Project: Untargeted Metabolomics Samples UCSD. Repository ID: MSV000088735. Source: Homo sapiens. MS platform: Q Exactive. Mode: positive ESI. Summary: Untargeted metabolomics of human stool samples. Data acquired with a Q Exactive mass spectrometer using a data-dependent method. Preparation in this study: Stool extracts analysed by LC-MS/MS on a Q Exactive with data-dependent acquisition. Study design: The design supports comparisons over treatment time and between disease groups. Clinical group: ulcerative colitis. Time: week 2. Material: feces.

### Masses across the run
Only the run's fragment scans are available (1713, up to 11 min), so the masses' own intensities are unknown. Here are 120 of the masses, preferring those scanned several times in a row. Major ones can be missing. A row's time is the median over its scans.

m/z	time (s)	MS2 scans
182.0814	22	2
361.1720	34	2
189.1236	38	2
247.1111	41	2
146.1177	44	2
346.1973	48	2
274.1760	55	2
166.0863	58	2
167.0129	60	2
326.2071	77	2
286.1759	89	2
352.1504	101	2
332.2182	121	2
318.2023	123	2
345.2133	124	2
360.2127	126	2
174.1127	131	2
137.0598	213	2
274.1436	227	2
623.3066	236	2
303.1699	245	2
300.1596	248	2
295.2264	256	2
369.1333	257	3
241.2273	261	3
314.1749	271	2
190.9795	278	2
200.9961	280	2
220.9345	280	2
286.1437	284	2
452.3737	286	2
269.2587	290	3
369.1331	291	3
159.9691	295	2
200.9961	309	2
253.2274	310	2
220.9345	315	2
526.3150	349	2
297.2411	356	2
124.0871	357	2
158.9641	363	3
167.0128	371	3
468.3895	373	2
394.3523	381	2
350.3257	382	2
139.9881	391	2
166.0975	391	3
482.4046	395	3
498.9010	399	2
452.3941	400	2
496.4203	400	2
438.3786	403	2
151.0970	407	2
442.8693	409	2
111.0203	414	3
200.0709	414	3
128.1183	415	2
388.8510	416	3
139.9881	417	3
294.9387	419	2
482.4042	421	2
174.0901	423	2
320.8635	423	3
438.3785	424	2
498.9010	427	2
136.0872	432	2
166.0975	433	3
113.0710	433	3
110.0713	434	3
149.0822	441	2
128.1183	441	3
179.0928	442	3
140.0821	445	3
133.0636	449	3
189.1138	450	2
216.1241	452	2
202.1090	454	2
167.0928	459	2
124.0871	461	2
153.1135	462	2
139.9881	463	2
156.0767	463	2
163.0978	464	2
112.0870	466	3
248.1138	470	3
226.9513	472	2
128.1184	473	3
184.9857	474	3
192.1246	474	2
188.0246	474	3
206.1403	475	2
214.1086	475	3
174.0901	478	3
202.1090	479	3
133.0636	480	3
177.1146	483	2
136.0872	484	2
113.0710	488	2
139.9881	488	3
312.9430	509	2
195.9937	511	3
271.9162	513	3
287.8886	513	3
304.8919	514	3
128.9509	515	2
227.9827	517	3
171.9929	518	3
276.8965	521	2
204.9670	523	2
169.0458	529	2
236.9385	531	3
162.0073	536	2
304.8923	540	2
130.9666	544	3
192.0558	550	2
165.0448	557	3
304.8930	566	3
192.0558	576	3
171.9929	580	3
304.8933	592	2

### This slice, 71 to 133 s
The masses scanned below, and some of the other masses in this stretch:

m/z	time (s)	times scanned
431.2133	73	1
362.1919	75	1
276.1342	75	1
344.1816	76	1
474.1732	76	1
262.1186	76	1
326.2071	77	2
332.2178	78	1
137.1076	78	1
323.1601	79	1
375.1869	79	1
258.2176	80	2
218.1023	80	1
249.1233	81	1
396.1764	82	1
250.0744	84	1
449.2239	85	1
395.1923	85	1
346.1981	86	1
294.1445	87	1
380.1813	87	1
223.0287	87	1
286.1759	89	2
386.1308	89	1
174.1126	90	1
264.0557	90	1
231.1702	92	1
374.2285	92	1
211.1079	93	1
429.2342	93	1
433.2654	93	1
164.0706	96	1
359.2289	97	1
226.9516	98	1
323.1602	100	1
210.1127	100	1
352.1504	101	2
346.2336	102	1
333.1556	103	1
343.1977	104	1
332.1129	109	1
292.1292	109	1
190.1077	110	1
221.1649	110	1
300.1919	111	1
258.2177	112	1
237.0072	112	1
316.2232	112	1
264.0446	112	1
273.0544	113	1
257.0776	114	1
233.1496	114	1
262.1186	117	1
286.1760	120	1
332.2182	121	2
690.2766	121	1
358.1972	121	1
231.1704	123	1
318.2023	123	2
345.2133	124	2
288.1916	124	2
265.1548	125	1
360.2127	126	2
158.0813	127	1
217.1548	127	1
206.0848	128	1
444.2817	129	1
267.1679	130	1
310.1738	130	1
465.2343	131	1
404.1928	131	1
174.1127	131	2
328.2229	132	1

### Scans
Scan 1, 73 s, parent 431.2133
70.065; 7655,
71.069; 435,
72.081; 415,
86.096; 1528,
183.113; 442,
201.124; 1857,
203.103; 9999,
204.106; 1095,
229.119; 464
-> Fragments: 203.103 C8H15N2O4+, 70.065 C4H8N+. Ion C18H31N4O8+, likely [M+H]+ of C18H30N4O8; structure open. (p = 0.98). Class: Polypeptides.
Candidates for C18H30N4O8 [M+H]+, with the chance of each: CCC(C)C(NC(=O)C(N)CC(=O)O)C(=O)N1CCCC1C(=O)NC(CO)C(=O)O (in silico) 0.11; CC(C)CC(NC(=O)C(N)CC(=O)O)C(=O)N1CCCC1C(=O)NC(CO)C(=O)O (in silico) 0.06; other 0.83

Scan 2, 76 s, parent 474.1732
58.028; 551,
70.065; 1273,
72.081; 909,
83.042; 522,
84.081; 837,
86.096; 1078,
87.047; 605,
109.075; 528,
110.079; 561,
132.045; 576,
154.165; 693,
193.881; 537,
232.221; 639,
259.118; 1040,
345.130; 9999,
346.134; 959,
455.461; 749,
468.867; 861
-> Assigned product ions: 345.130 C15H17N6O4+, 86.096 C5H12N+, 70.065 C4H8N+. Tentatively Folinic acid, Nc1nc(=O)c2c([nH]1)NCC(CNc1ccc(C(=O)NC(CCC(=O)O)C(=O)O)cc1)N2C=O (C20H23N7O7, [M+H]+). (p = 0.56).
Candidates for C20H23N7O7 [M+H]+, with the chance of each: Folinic acid, Nc1nc(=O)c2c([nH]1)NCC(CNc1ccc(C(=O)NC(CCC(=O)O)C(=O)O)cc1)N2C=O 0.56; CN1C(=O)c2nc(N)nc(=O)n2CC1CNc1ccc(C(=O)NC(CCC(=O)O)C(=O)O)cc1 0.09; Nc1nc(O)c2c(n1)NC(CNc1ccc(C(=O)NC(CCC(=O)O)C(=O)O)cc1)CN2C=O 0.08; 10-Formyltetrahydrofolate, Nc1nc2c(c(=O)[nH]1)NC(CN(C=O)c1ccc(C(=O)NC(CCC(=O)O)C(=O)O)cc1)CN2 0.07; other 0.20

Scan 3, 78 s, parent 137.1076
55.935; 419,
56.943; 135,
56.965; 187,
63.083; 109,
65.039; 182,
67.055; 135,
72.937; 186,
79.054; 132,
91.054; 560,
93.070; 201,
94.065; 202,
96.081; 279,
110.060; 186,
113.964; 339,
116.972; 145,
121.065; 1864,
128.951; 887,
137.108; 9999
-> Best ion formula, uncertain: C8H13N2+. The call may need more than this one scan.

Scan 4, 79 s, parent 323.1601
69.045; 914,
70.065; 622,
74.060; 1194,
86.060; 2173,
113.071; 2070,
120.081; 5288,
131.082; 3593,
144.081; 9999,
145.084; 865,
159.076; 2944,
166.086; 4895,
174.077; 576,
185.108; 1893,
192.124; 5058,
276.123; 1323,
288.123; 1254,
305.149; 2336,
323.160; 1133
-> Fragments: 166.086 C9H12NO2+, 144.081 C10H10N+, 131.082 C5H11N2O2+, 120.081 C8H10N+. Ion C16H23N2O5+, likely [M+H]+ of C16H22N2O5; structure open. (p = 0.82).
Candidates for C16H22N2O5 [M+H]+, with the chance of each: O=CC(NCCc1c[nH]c2ccccc12)C(O)C(O)C(O)CO (in silico) 0.06; OCC1OC(NCCc2c[nH]c3ccccc23)C(O)C(O)C1O (in silico) 0.04; other 0.90

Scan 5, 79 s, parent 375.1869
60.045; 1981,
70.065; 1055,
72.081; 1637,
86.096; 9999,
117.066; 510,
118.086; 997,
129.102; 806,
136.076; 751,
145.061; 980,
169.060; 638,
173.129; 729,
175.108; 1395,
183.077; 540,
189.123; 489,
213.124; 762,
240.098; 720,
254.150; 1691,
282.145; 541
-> Fragment formulas: 254.150 C12H20N3O3+, 175.108 C7H15N2O3+, 86.096 C5H12N+, 72.081 C4H10N+, 70.065 C4H8N+, 60.045 C2H6NO+. Ion C15H27N4O7+, likely [M+H]+ of C15H26N4O7; structure open. (p = 0.93) Class: Polypeptides.

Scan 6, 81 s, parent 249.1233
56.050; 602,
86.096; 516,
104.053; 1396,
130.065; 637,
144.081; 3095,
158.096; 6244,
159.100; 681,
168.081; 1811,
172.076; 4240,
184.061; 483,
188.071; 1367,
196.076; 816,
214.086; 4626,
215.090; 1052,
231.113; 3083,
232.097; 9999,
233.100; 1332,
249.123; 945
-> Peaks explained: 232.097 C13H14NO3+, 214.086 C13H12NO2+, 158.096 C11H12N+. Composition C13H17N2O3+; not identified further. (p = 1.00)

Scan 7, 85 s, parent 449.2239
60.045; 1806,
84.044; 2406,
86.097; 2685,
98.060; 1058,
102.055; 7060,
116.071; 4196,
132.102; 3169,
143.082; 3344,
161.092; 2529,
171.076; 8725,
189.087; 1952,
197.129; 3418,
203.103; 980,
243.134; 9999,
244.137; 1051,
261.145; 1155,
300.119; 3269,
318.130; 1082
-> Fragment formulas: 243.134 C11H19N2O4+, 171.076 C7H11N2O3+. Ion C18H33N4O9+, likely [M+H]+ of C18H32N4O9; structure open. (p = 0.93).
Candidates for C18H32N4O9 [M+H]+, with the chance of each: CC(C)CC(NC(=O)C(CCC(=O)O)NC(=O)C(NC(=O)C(N)CO)C(C)O)C(=O)O (in silico) 0.12; CCC(C)C(NC(=O)C(CCC(=O)O)NC(=O)C(NC(=O)C(N)CO)C(C)O)C(=O)O (in silico) 0.03; other 0.85

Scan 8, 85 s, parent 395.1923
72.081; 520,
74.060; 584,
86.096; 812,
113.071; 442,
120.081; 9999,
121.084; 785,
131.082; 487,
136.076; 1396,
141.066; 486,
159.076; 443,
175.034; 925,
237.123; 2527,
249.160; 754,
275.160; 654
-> Ion C18H27N4O6+, likely [M+H]+ of C18H26N4O6; structure open. A better scan would help confirm this. (p = 0.92).
Candidates for C18H26N4O6 [M+H]+, with the chance of each: CC(NC(=O)C(Cc1ccccc1)NC(=O)C(NC(=O)CN)C(C)O)C(=O)O (in silico) 0.18; other 0.82

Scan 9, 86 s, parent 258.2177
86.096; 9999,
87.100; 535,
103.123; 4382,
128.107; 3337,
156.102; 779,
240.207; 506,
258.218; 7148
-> Assigned product ions: 103.123 C5H15N2+, 86.096 C5H12N+. Ion C13H28N3O2+, likely [M+H]+ of C13H27N3O2; structure open. (p = 0.98).
Candidates for C13H27N3O2 [M+H]+, with the chance of each: CC(=O)NC(CC(C)C)C(=O)NCCCCCN (in silico) 0.10; CCC(C)C(NC(C)=O)C(=O)NCCCCCN (in silico) 0.08; other 0.82

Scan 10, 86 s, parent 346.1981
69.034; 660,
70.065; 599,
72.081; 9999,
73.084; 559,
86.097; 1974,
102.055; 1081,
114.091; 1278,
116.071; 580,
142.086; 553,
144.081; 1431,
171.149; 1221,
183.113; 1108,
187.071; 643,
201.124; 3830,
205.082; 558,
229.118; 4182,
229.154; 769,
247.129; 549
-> Peaks explained: 229.118 C10H17N2O4+, 201.124 C9H17N2O3+, 86.097 C5H12N+, 72.081 C4H10N+. Ion C15H28N3O6+, likely [M+H]+ of C15H27N3O6; structure open. (p = 0.96).
Candidates for C15H27N3O6 [M+H]+, with the chance of each: Val-Glu-Val, CC(C)C(N)C(=O)NC(CCC(=O)O)C(=O)NC(C(=O)O)C(C)C 0.28; Glu-Val-Val, CC(C)C(NC(=O)C(NC(=O)C(N)CCC(=O)O)C(C)C)C(=O)O 0.10; other 0.62

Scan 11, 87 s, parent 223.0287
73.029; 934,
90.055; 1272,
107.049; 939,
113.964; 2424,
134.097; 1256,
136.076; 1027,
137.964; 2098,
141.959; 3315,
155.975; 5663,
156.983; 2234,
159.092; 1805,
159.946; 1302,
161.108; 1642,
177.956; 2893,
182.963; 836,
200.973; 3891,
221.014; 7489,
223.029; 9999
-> Reads as inorganic or metal-containing ion. (p = 0.80)

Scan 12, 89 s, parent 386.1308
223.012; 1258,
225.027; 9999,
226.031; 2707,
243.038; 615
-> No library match. No formula scored well.

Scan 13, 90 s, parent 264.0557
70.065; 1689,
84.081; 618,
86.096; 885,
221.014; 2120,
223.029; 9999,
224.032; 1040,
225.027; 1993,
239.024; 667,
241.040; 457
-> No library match. No formula scored well. Small ions: 84.081 C5H10N+, 70.065 C4H8N+. Commonly read as 70.065 (proline immonium), though other structures fit.

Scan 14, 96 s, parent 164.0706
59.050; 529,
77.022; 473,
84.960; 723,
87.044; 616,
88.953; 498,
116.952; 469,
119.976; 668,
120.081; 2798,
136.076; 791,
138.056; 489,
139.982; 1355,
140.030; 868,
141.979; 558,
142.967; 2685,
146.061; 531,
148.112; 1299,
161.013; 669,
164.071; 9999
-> Peaks explained: 146.061 C9H8NO+, 136.076 C8H10NO+, 120.081 C8H10N+, 87.044 C4H7O2+. Ion C9H10NO2+, likely [M+H]+ of C9H9NO2; structure open.

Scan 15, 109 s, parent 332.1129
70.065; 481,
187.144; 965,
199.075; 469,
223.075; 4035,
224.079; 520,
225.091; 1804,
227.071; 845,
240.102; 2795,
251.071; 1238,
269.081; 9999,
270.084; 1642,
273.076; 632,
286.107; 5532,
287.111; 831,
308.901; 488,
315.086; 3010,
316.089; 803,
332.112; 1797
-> Composition C17H18NO6+; not identified further. (p = 0.99)

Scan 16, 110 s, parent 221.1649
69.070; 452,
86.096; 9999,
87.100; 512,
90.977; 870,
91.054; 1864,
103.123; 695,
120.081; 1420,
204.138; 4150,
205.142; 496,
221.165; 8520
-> Assigned ions: 204.138 C13H18NO+, 86.096 C5H12N+. Ion C13H21N2O+, likely [M+H]+ of C13H20N2O; structure open. (p = 0.99). Class: Benzene and substituted derivatives.
Candidates for C13H20N2O [M+H]+, with the chance of each: N-(5-aminopentyl)-2-phenylacetamide, NCCCCCNC(=O)Cc1ccccc1 (in silico) 0.23; other 0.77

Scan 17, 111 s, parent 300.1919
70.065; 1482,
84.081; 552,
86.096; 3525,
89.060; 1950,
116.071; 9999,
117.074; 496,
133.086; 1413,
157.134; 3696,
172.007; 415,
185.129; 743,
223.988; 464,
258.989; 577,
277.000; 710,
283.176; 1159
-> Fragments: 185.129 C9H17N2O2+, 157.134 C8H17N2O+, 116.071 C5H10NO2+, 86.096 C5H12N+, 84.081 C5H10N+, 70.065 C4H8N+. Ion C14H26N3O4+, likely [M+H]+ of C14H25N3O4; structure open. (p = 0.95). Class: Carboxylic acids and derivatives.
Candidates for C14H25N3O4 [M+H]+, with the chance of each: Ala-Ile-Pro, CCC(C)C(NC(=O)C(C)N)C(=O)N1CCCC1C(=O)O 0.50; Ala-Leu-Pro, CC(C)CC(NC(=O)C(C)N)C(=O)N1CCCC1C(=O)O 0.04; Leu-Ala-Pro, CC(C)CC(N)C(=O)NC(C)C(=O)N1CCCC1C(=O)O 0.03; other 0.43

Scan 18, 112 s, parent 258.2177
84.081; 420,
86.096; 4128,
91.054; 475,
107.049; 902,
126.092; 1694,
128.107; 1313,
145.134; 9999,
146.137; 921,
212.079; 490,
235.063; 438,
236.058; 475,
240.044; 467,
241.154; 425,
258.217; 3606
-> Ion C13H28N3O2+, likely [M+H]+ of C13H27N3O2; structure open. (p = 0.92). Class: Carboxylic acids and derivatives.
Candidates for C13H27N3O2 [M+H]+, with the chance of each: CCC(C)C(N)C(=O)NCCCCCNC(C)=O (in silico) 0.14; other 0.86

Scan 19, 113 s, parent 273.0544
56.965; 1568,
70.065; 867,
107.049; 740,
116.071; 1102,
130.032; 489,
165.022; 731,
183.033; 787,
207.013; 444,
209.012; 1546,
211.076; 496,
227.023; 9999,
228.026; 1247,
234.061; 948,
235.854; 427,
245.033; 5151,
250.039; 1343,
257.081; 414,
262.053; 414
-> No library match. No formula scored well. Small ions: 116.071 C5H10NO2+, 107.049 C7H7O+, 70.065 C4H8N+.

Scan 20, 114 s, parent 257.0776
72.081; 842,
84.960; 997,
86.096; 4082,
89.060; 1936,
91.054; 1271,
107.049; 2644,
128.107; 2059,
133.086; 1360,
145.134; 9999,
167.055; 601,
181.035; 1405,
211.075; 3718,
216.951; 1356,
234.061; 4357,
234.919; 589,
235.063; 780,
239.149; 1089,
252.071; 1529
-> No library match. No formula scored well. Small ions: 133.086 C6H13O3+, 107.049 C7H7O+, 91.054 C7H7+, 89.060 C4H9O2+, 72.081 C4H10N+. Commonly read as 89.060 (polyethylene glycol unit), though other structures fit.

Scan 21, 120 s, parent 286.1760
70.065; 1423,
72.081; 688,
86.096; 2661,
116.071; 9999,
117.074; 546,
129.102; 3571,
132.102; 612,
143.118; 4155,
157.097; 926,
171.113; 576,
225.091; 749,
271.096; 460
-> Fragments: 157.097 C7H13N2O2+, 143.118 C7H15N2O+, 129.102 C6H13N2O+, 116.071 C5H10NO2+, 86.096 C5H12N+, 70.065 C4H8N+. [M+H]+ of C13H23N3O4; a weak lead is Gly-Ile-Pro, CCC(C)C(NC(=O)CN)C(=O)N1CCCC1C(=O)O or something close to it. (p = 0.51) Class: Carboxylic acids and derivatives.

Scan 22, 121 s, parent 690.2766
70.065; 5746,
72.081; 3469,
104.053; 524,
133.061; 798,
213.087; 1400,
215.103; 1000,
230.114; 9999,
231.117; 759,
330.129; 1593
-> Fragment formulas: 230.114 C9H16N3O4+, 213.087 C9H13N2O4+, 72.081 C4H10N+, 70.065 C4H8N+. Composition C27H44N7O12S+; not identified further. (p = 0.98)

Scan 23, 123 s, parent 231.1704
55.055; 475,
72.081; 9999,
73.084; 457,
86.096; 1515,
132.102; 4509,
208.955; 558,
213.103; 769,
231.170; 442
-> Peaks explained: 132.102 C6H14NO2+, 72.081 C4H10N+. Ion C11H23N2O3+, likely [M+H]+ of C11H22N2O3; structure open. (p = 0.97).
Candidates for C11H22N2O3 [M+H]+, with the chance of each: Valylleucine, CC(C)CC(NC(=O)C(N)C(C)C)C(=O)O 0.08; ValylIsoleucine, CCC(C)C(NC(=O)C(N)C(C)C)C(=O)O 0.05; other 0.87

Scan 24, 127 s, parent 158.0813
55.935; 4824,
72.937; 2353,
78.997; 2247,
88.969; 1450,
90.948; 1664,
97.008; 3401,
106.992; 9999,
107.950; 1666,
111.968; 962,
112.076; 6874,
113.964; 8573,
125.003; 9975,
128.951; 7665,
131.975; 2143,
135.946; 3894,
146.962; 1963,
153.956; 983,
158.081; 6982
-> Composition C7H12NO3+; not identified further. May be an in-source fragment. Some main peaks are unassigned, so the spectrum may be mixed.

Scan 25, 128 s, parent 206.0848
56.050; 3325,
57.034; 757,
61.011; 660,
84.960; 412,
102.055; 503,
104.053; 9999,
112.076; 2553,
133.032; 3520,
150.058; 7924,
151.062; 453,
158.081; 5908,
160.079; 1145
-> The precursor loses CH4S (methanethiol) to 158.081. Level 2: C8H15NO3S | [M+H]+ | CCC(=O)NC(CCSC)C(=O)O

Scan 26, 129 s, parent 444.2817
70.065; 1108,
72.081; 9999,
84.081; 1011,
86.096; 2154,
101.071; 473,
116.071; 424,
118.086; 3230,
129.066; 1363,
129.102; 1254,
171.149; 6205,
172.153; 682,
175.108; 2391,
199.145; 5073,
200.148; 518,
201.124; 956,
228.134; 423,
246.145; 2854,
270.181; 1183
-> Assigned product ions: 171.149 C9H19N2O+, 72.081 C4H10N+. Ion C20H38N5O6+, likely [M+H]+ of C20H37N5O6; structure open. (p = 0.98).
Candidates for C20H37N5O6 [M+H]+, with the chance of each: CC(NC(=O)C(NC(=O)C(N)C(C)C)C(C)C)C(=O)NCC(=O)NC(C(=O)O)C(C)C (in silico) 0.21; other 0.79

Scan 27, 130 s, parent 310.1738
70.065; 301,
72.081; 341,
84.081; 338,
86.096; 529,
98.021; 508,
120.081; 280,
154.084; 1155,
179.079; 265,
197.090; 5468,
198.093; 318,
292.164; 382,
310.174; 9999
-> Peaks explained: 292.164 C13H23N3NaO3+, 197.090 C7H14N2NaO3+, 154.084 C6H13NNaO2+, 98.021 C2H5NNaO2+, 86.096 C5H12N+, 72.081 C4H10N+. Ion C13H25N3NaO4+, likely [M+Na]+ of C13H25N3O4; structure open. (p = 0.98)

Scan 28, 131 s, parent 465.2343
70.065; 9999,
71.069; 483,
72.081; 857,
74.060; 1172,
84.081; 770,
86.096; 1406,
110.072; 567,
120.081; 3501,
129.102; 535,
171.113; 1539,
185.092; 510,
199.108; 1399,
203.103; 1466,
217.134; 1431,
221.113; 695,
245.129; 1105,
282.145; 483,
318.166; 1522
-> Fragments: 318.166 C13H24N3O6+, 171.113 C8H15N2O2+, 120.081 C8H10N+, 70.065 C4H8N+. Ion C22H33N4O7+, likely [M+H]+ of C22H32N4O7; structure open. (p = 0.98).
Candidates for C22H32N4O7 [M+H]+, with the chance of each: CC(O)C(NC(=O)C(NC(=O)C1CCCN1C(=O)C(N)Cc1ccccc1)C(C)O)C(=O)O (in silico) 0.20; other 0.80

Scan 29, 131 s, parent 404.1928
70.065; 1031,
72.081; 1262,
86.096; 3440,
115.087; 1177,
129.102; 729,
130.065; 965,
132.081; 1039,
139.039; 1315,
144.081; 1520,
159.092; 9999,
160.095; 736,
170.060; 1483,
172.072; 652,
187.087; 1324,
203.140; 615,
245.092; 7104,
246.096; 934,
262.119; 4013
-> Assigned product ions: 262.119 C13H16N3O3+, 245.092 C13H13N2O3+, 170.060 C11H8NO+, 159.092 C10H11N2+, 144.081 C10H10N+, 86.096 C5H12N+. Ion C19H26N5O5+, likely [M+H]+ of C19H25N5O5; structure open. (p = 0.92).
Candidates for C19H25N5O5 [M+H]+, with the chance of each: CC(N)C(=O)NC(C)C(=O)NC(Cc1c[nH]c2ccccc12)C(=O)NCC(=O)O (in silico) 0.14; other 0.86

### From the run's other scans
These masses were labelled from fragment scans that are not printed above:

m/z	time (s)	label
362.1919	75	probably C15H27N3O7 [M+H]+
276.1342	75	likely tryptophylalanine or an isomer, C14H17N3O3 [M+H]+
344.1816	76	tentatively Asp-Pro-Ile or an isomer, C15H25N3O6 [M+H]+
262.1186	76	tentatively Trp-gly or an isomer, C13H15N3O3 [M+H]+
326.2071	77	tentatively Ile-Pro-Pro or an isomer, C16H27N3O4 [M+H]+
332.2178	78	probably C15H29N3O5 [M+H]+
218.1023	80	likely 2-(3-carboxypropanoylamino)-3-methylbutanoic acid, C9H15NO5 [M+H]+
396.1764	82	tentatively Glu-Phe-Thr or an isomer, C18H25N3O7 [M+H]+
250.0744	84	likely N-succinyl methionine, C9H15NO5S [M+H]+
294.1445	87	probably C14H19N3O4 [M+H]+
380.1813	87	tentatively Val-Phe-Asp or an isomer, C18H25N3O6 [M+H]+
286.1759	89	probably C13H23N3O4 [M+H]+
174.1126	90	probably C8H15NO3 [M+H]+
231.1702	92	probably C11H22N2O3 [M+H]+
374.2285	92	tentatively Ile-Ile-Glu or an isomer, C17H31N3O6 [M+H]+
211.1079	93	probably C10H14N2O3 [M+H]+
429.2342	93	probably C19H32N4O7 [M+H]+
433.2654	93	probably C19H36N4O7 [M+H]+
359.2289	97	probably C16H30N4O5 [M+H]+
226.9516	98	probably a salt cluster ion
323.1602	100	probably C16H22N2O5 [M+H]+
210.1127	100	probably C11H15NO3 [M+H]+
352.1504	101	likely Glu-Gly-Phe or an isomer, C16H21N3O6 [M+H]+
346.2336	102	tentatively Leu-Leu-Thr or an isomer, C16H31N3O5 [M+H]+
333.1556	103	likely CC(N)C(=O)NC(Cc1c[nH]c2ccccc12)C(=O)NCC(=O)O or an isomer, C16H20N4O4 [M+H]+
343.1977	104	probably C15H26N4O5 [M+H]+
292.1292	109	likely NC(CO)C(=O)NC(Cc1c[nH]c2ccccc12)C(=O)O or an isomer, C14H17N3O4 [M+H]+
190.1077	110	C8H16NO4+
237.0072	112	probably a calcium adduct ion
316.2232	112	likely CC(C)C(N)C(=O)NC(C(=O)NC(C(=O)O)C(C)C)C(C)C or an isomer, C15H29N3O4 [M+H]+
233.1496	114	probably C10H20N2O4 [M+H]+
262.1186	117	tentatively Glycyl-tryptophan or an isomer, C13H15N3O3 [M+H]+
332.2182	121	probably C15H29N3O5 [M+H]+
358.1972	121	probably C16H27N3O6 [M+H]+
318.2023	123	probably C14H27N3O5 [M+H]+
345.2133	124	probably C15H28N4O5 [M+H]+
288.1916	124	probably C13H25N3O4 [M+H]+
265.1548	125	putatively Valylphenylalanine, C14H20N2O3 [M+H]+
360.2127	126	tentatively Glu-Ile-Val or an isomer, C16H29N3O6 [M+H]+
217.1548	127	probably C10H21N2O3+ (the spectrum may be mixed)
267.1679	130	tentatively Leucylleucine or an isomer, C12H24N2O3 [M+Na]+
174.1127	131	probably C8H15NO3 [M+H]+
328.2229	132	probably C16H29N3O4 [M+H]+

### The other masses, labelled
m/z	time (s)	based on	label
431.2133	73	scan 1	probably C18H30N4O8 [M+H]+
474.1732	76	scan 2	tentatively Folinic acid, C20H23N7O7 [M+H]+
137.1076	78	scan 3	tentatively C8H13N2+
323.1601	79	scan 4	probably C16H22N2O5 [M+H]+
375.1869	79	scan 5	probably C15H26N4O7 [M+H]+
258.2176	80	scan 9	probably C13H27N3O2 [M+H]+
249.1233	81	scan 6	C13H17N2O3+
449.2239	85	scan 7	probably C18H32N4O9 [M+H]+
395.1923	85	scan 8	probably C18H26N4O6 [M+H]+
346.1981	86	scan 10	probably C15H27N3O6 [M+H]+
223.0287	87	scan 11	probably an inorganic or metal-containing ion
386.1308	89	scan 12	unknown
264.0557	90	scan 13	unknown
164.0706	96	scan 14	probably C9H9NO2 [M+H]+
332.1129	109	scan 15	C17H18NO6+
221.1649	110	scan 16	probably C13H20N2O [M+H]+
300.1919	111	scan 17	probably C14H25N3O4 [M+H]+
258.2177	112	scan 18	probably C13H27N3O2 [M+H]+
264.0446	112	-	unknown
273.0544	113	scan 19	unknown
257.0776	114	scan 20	unknown
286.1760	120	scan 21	tentatively Gly-Ile-Pro or an isomer, C13H23N3O4 [M+H]+
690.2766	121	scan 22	C27H44N7O12S+
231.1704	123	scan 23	probably C11H22N2O3 [M+H]+
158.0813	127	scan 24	probably C7H12NO3+ (the spectrum may be mixed)
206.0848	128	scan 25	putatively CCC(=O)NC(CCSC)C(=O)O, C8H15NO3S [M+H]+
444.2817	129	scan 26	probably C20H37N5O6 [M+H]+
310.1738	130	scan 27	probably C13H25N3O4 [M+Na]+
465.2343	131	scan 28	probably C22H32N4O7 [M+H]+
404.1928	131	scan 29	probably C19H25N5O5 [M+H]+